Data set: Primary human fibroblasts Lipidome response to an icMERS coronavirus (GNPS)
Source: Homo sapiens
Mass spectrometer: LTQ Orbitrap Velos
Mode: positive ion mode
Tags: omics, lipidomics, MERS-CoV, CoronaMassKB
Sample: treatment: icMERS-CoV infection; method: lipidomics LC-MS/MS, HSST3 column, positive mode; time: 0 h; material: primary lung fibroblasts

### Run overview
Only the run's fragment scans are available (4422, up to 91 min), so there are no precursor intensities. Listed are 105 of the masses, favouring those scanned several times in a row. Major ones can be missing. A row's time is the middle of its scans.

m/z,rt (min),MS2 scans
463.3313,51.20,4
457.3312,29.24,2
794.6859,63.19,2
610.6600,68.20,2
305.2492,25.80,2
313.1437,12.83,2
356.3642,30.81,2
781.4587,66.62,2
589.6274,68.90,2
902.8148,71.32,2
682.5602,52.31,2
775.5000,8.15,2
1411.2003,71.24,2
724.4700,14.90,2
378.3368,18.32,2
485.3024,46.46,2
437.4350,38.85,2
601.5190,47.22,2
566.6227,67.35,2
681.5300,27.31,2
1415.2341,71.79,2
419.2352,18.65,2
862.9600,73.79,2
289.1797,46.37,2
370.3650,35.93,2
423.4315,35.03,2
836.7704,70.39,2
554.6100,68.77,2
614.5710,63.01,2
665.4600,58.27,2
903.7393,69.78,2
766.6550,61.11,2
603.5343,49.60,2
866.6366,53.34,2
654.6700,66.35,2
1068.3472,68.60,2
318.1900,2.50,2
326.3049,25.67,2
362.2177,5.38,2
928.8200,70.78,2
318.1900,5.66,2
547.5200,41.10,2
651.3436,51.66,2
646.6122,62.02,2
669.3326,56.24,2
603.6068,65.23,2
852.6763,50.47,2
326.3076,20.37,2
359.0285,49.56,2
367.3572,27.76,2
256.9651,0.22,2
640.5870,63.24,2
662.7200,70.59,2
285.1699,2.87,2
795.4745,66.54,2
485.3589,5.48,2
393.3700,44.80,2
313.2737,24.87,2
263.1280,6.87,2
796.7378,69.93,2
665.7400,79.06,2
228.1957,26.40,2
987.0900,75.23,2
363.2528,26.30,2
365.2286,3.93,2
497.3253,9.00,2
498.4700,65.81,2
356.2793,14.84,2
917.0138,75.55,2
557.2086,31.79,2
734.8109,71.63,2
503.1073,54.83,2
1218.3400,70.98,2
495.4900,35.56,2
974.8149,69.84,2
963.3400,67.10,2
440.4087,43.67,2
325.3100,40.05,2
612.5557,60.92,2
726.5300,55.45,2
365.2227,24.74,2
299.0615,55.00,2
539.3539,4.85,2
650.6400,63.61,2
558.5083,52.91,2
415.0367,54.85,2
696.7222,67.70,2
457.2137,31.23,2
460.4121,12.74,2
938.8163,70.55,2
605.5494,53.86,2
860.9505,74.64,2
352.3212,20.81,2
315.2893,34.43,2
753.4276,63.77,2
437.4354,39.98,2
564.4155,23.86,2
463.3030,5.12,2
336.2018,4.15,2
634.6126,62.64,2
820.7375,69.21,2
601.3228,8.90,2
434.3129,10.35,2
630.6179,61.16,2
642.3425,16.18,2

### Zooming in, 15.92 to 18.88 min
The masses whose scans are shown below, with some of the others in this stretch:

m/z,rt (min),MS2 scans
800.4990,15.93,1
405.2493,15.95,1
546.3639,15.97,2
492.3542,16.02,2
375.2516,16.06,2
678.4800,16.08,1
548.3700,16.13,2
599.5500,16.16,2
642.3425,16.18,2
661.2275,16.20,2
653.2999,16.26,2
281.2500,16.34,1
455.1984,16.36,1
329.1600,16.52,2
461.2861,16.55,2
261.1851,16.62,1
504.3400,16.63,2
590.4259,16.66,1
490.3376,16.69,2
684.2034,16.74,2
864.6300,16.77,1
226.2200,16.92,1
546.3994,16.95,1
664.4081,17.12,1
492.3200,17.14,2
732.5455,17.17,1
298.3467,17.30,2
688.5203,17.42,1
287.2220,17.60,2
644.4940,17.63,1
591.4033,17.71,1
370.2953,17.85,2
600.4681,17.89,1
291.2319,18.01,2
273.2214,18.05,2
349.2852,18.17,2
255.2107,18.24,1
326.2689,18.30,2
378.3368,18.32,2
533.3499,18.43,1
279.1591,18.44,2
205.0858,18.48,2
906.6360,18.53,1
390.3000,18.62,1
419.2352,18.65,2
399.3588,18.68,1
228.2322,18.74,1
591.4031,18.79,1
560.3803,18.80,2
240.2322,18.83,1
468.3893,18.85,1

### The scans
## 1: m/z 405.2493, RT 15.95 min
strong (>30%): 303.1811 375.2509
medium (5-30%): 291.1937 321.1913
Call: Tentative formulas, best first: C21H33N4O4+, score 0.12.

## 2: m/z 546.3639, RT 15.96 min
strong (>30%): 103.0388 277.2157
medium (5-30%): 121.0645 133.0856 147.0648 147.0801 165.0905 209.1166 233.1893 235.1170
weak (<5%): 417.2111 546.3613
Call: C28H52NO9+; most likely C28H48O9 as [M+NH4]+. No structure assigned. Class: Benzene and substituted derivatives.
Annotated peaks:
- 546.3613: C28H52NO9+ precursor
- 417.2111: C20H33O9+
- 277.2157: C18H29O2+
- 235.1170: C10H19O6+
- 233.1893: C16H25O+
- 209.1166: C12H17O3+
- 165.0905: C10H13O2+
- 147.0801: C10H11O+
- 147.0648: C6H11O4+
- 133.0856: C6H13O3+
- 121.0645: C8H9O+
- 103.0388: C4H7O3+
Ranked candidates for C28H48O9 [M+NH4]+:
- CC(C)(C)CC(C)(C)c1ccc(OCCOCCOCCOCCOCCOCCOCC(=O)O)cc1 (in silico), p=0.21
- something else, p=0.79

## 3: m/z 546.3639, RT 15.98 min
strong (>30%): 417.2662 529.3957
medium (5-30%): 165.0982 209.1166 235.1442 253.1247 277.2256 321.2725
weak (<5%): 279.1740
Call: Composition C28H52NO9+; not identified further. A better scan would help confirm this.

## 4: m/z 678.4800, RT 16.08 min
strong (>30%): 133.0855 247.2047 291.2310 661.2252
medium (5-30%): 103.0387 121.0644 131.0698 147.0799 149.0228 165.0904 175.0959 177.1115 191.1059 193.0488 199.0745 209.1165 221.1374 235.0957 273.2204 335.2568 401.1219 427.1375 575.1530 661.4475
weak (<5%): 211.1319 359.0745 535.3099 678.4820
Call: Tentatively CCCCCCCCCc1ccc(OCCOCCOCCOCCOCCOCCOCCOCCOCCOCCO)cc1 or a related isomer (C35H64O11, [M+NH4]+). Class: Phenol ethers.
Annotated peaks:
- 678.4820: C35H68NO11+ precursor
- 661.4475: C35H65O11+ (NH3 lost)
- 535.3099: C26H47O11+
- 335.2568: C21H35O3+
- 291.2310: C19H31O2+
- 273.2204: C19H29O+
- 247.2047: C17H27O+
- 235.0957: C13H15O4+
- 221.1374: C10H21O5+
- 211.1319: C12H19O3+
- 209.1165: C12H17O3+
- 199.0745: C13H11O2+
- 193.0488: C10H9O4+
- 191.1059: C12H15O2+
- 177.1115: C8H17O4+
- 175.0959: C8H15O4+
- 165.0904: C10H13O2+
- 149.0228: C8H5O3+
- 147.0799: C10H11O+
- 133.0855: C6H13O3+
- 131.0698: C6H11O3+
- 121.0644: C8H9O+
- 103.0387: C4H7O3+
Ranked candidates for C35H64O11 [M+NH4]+:
- CCCCCCCCCc1ccc(OCCOCCOCCOCCOCCOCCOCCOCCOCCOCCO)cc1, p=0.21
- CC(C)CC(C)CC(C)c1ccc(OCCOCCOCCOCCOCCOCCOCCOCCOCCOCCO)cc1, p=0.06
- CCC(C)CCC(CC)c1ccc(OCCOCCOCCOCCOCCOCCOCCOCCOCCOCCO)cc1, p=0.06
- CCCCCCC(C)(C)c1ccc(OCCOCCOCCOCCOCCOCCOCCOCCOCCOCCO)cc1, p=0.04
- CC(C)CCCCCCc1ccc(OCCOCCOCCOCCOCCOCCOCCOCCOCCOCCO)cc1, p=0.03
- something else, p=0.60

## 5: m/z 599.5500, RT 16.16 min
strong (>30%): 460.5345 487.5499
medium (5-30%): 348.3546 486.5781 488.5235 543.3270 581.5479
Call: Composition C35H67N8+; not identified further. A better scan would help confirm this.

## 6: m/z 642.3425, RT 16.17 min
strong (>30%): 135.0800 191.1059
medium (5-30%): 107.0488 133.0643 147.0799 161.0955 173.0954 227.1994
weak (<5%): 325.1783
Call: C39H48NO7+; most likely C39H44O7 as [M+NH4]+. No structure assigned. Class: Benzene and substituted derivatives.
Annotated peaks:
- 325.1783: C21H25O3+
- 227.1994: C14H27O2+
- 191.1059: C12H15O2+
- 173.0954: C12H13O+
- 161.0955: C11H13O+
- 147.0799: C10H11O+
- 135.0800: C9H11O+
- 133.0643: C9H9O+
- 107.0488: C7H7O+
Ranked candidates for C39H44O7 [M+NH4]+:
- CC(C)(c1ccc(OCC(O)COc2ccc(C(C)(C)c3ccc(OCC4CO4)cc3)cc2)cc1)c1ccc(OCC2CO2)cc1, p=0.58
- something else, p=0.42

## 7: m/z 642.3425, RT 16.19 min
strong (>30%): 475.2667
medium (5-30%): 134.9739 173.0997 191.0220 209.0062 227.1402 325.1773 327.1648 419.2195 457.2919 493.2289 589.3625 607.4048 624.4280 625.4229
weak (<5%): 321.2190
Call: [M+NH4]+ of C39H44O7; best candidate, uncertain: CC(C)(c1ccc(OCC(O)COc2ccc(C(C)(C)c3ccc(OCC4CO4)cc3)cc2)cc1)c1ccc(OCC2CO2)cc1. Class: Benzene and substituted derivatives. A better scan would help confirm this.
Annotated peaks:
- 475.2667: C27H39O7+
- 457.2919: C28H41O5+
- 419.2195: C27H31O4+
- 327.1648: C16H25NO6+•
- 325.1773: C21H25O3+
- 321.2190: C23H29O+
- 191.0220: C9H5NO4+•
Ranked candidates for C39H44O7 [M+NH4]+:
- CC(C)(c1ccc(OCC(O)COc2ccc(C(C)(C)c3ccc(OCC4CO4)cc3)cc2)cc1)c1ccc(OCC2CO2)cc1, p=0.64
- something else, p=0.36

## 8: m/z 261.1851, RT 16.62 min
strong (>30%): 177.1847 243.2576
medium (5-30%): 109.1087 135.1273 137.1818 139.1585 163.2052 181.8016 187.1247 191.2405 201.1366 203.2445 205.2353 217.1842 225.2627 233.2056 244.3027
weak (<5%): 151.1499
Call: Tentative composition C17H25O2+. A better scan would help confirm this. Some main peaks are unassigned, so the spectrum may be mixed.

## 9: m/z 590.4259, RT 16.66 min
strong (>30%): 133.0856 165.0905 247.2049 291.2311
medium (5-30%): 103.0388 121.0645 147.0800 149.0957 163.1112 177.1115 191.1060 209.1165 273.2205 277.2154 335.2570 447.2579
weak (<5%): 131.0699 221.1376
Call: Tentatively CCCCCCCCCc1ccc(OCCOCCOCCOCCOCCOCCOCCOCCO)cc1 or a related isomer (C31H56O9, [M+NH4]+).
Annotated peaks:
- 447.2579: C22H39O9+
- 291.2311: C19H31O2+
- 277.2154: C18H29O2+
- 273.2205: C19H29O+
- 247.2049: C17H27O+
- 209.1165: C12H17O3+
- 191.1060: C12H15O2+
- 165.0905: C10H13O2+
- 163.1112: C11H15O+
- 149.0957: C10H13O+
- 147.0800: C10H11O+
- 131.0699: C6H11O3+
- 121.0645: C8H9O+
- 103.0388: C4H7O3+
Ranked candidates for C31H56O9 [M+NH4]+:
- CCCCCCCCCc1ccc(OCCOCCOCCOCCOCCOCCOCCOCCO)cc1, p=0.17
- CCCCCCC(C)(C)c1ccc(OCCOCCOCCOCCOCCOCCOCCOCCO)cc1, p=0.11
- something else, p=0.72

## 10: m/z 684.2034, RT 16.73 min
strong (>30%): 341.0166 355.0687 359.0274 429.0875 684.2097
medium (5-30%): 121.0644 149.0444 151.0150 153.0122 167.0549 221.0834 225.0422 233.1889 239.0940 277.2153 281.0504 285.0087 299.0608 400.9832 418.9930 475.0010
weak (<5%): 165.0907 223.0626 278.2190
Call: Reads as siloxane background ion.

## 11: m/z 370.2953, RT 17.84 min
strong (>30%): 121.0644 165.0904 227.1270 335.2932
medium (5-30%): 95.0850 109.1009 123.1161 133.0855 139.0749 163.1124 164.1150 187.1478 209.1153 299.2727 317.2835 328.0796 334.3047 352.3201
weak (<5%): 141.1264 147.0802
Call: Composition C21H40NO4+; not identified further.
Annotated peaks:
- 227.1270: C12H19O4+
- 187.1478: C14H19+
- 165.0904: C10H13O2+
- 163.1124: C11H15O+
- 147.0802: C10H11O+
- 141.1264: C9H17O+
- 139.0749: C8H11O2+
- 123.1161: C9H15+
- 121.0644: C8H9O+
- 109.1009: C8H13+
- 95.0850: C7H11+

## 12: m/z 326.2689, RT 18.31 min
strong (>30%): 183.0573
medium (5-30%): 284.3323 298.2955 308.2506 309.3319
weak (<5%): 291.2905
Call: Tentative composition C19H36NO3+. A better scan would help confirm this. Some main peaks are unassigned, so the spectrum may be mixed.

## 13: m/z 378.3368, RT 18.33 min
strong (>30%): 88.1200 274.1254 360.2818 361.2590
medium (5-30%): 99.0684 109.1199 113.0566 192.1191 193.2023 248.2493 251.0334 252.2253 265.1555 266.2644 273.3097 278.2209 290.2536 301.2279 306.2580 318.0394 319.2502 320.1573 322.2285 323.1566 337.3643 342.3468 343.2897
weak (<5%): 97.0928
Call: Tentative composition C24H44NO2+. Some main peaks are unassigned, so the spectrum may be mixed.

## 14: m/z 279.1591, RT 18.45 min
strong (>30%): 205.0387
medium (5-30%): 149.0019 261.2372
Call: Composition C16H23O4+; not identified further. A better scan would help confirm this. Some main peaks are unassigned, so the spectrum may be mixed.

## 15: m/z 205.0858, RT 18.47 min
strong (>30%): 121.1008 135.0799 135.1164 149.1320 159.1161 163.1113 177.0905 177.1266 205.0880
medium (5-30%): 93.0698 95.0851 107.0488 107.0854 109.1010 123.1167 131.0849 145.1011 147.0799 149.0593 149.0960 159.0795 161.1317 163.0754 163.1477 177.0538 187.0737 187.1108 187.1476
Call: Composition C12H13O3+; not identified further.

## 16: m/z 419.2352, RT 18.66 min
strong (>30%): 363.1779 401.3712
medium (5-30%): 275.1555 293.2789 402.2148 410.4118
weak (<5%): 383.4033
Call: Tentative composition C24H36O4P+. A better scan would help confirm this. Some main peaks are unassigned, so the spectrum may be mixed.

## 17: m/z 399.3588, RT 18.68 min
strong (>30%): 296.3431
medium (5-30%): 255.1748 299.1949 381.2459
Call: Tentative formulas, best first: C23H47N2O3+, score 0.39.

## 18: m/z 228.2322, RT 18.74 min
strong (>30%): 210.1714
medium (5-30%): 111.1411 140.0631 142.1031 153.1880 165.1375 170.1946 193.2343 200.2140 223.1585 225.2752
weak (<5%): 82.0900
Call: Tentative composition C14H30NO+. Some main peaks are unassigned, so the spectrum may be mixed.

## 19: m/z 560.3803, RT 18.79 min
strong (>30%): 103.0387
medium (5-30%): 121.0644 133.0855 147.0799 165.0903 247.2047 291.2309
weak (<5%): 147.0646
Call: Tentatively CCCCCCCCCc1ccc(OCCOCCOCCOCCOCCOCCOCC(=O)O)cc1 or a related isomer (C29H50O9, [M+NH4]+).
Annotated peaks:
- 291.2309: C19H31O2+
- 247.2047: C17H27O+
- 165.0903: C10H13O2+
- 147.0799: C10H11O+
- 147.0646: C6H11O4+
- 133.0855: C6H13O3+
- 121.0644: C8H9O+
- 103.0387: C4H7O3+
Ranked candidates for C29H50O9 [M+NH4]+:
- CCCCCCCCCc1ccc(OCCOCCOCCOCCOCCOCCOCC(=O)O)cc1, p=0.13
- CCC(C)CCC(CC)c1ccc(OCCOCCOCCOCCOCCOCCOCC(=O)O)cc1, p=0.06
- something else, p=0.81

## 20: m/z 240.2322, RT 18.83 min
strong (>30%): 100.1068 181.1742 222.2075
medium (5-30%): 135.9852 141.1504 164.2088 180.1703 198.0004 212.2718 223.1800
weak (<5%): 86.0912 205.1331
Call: Tentative composition C15H30NO+. Some main peaks are unassigned, so the spectrum may be mixed.

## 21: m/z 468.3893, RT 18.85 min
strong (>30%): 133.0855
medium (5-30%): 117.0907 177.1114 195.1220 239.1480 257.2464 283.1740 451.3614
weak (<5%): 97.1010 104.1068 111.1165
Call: Tentatively Hexaethylene glycol monododecyl ether, CCCCCCCCCCCCOCCOCCOCCOCCOCCOCCO or a related isomer (C24H50O7, [M+NH4]+). Class: Organooxygen compounds.
Annotated peaks:
- 451.3614: C24H51O7+ (NH3 lost)
- 283.1740: C12H27O7+
- 257.2464: C16H33O2+
- 239.1480: C10H23O6+
- 195.1220: C8H19O5+
- 117.0907: C6H13O2+
- 111.1165: C8H15+
- 97.1010: C7H13+
Ranked candidates for C24H50O7 [M+NH4]+:
- Hexaethylene glycol monododecyl ether, CCCCCCCCCCCCOCCOCCOCCOCCOCCOCCO, p=0.43
- something else, p=0.57

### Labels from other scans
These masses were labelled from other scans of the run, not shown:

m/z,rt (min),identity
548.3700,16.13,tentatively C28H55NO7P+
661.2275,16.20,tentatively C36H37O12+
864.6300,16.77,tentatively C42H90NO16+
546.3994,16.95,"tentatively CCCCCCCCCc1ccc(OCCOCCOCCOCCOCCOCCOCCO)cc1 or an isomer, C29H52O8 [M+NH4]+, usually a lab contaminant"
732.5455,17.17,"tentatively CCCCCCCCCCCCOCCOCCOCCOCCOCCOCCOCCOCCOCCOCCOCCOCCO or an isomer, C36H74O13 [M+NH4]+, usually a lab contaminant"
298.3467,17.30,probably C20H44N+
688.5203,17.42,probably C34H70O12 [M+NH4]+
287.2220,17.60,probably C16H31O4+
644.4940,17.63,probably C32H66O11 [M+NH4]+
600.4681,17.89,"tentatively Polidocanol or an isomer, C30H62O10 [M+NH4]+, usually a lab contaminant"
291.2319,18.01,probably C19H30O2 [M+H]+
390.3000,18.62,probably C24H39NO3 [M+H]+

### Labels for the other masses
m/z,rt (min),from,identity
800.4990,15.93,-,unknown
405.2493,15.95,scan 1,unknown
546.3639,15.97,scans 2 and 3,"probably C28H48O9 [M+NH4]+, in a PEG-type series, so probably a contaminant"
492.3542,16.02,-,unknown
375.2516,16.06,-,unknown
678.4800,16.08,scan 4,"tentatively CCCCCCCCCc1ccc(OCCOCCOCCOCCOCCOCCOCCOCCOCCOCCO)cc1 or an isomer, C35H64O11 [M+NH4]+, usually a lab contaminant"
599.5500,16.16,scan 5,probably C35H67N8+
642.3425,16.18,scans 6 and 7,"tentatively CC(C)(c1ccc(OCC(O)COc2ccc(C(C)(C)c3ccc(OCC4CO4)cc3)cc2)cc1)c1ccc(OCC2CO2)cc1, C39H44O7 [M+NH4]+, usually a lab contaminant"
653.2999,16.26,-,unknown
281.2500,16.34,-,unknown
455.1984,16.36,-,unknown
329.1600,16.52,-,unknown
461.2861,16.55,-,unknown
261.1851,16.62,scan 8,tentatively C17H25O2+ (the spectrum may be mixed)
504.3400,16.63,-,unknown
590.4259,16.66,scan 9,"tentatively CCCCCCCCCc1ccc(OCCOCCOCCOCCOCCOCCOCCOCCO)cc1 or an isomer, C31H56O9 [M+NH4]+, usually a lab contaminant"
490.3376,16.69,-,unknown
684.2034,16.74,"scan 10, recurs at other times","probably a siloxane background ion (perhaps background, or a peak's tail)"
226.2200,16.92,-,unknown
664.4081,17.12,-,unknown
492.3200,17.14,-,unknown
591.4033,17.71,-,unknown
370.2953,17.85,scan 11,C21H40NO4+
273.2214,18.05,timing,probably [M+H-H2O]+ of the molecule that gives 291.2319 (C19H30O2)
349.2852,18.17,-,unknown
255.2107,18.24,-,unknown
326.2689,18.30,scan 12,tentatively C19H36NO3+ (the spectrum may be mixed)
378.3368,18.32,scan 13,tentatively C24H44NO2+ (the spectrum may be mixed)
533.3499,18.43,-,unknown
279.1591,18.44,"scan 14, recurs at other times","probably C16H23O4+ (the spectrum may be mixed) (perhaps background, or a peak's tail)"
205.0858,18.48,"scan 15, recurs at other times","probably C12H13O3+ (perhaps background, or a peak's tail)"
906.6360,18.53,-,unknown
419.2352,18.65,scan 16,tentatively C24H36O4P+ (the spectrum may be mixed)
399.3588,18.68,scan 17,unknown
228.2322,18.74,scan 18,tentatively C14H30NO+ (the spectrum may be mixed)
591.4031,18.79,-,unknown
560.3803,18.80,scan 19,"tentatively CCCCCCCCCc1ccc(OCCOCCOCCOCCOCCOCCOCC(=O)O)cc1 or an isomer, C29H50O9 [M+NH4]+, usually a lab contaminant"
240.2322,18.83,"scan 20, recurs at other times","tentatively C15H30NO+ (the spectrum may be mixed) (perhaps background, or a peak's tail)"
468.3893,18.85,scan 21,"tentatively Hexaethylene glycol monododecyl ether or an isomer, C24H50O7 [M+NH4]+, usually a lab contaminant"

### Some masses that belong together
- At 18.01 min, 2 masses probably come from one molecule, C19H30O2: 291.2319 [M+H]+ and 273.2214 [M+H-H2O]+.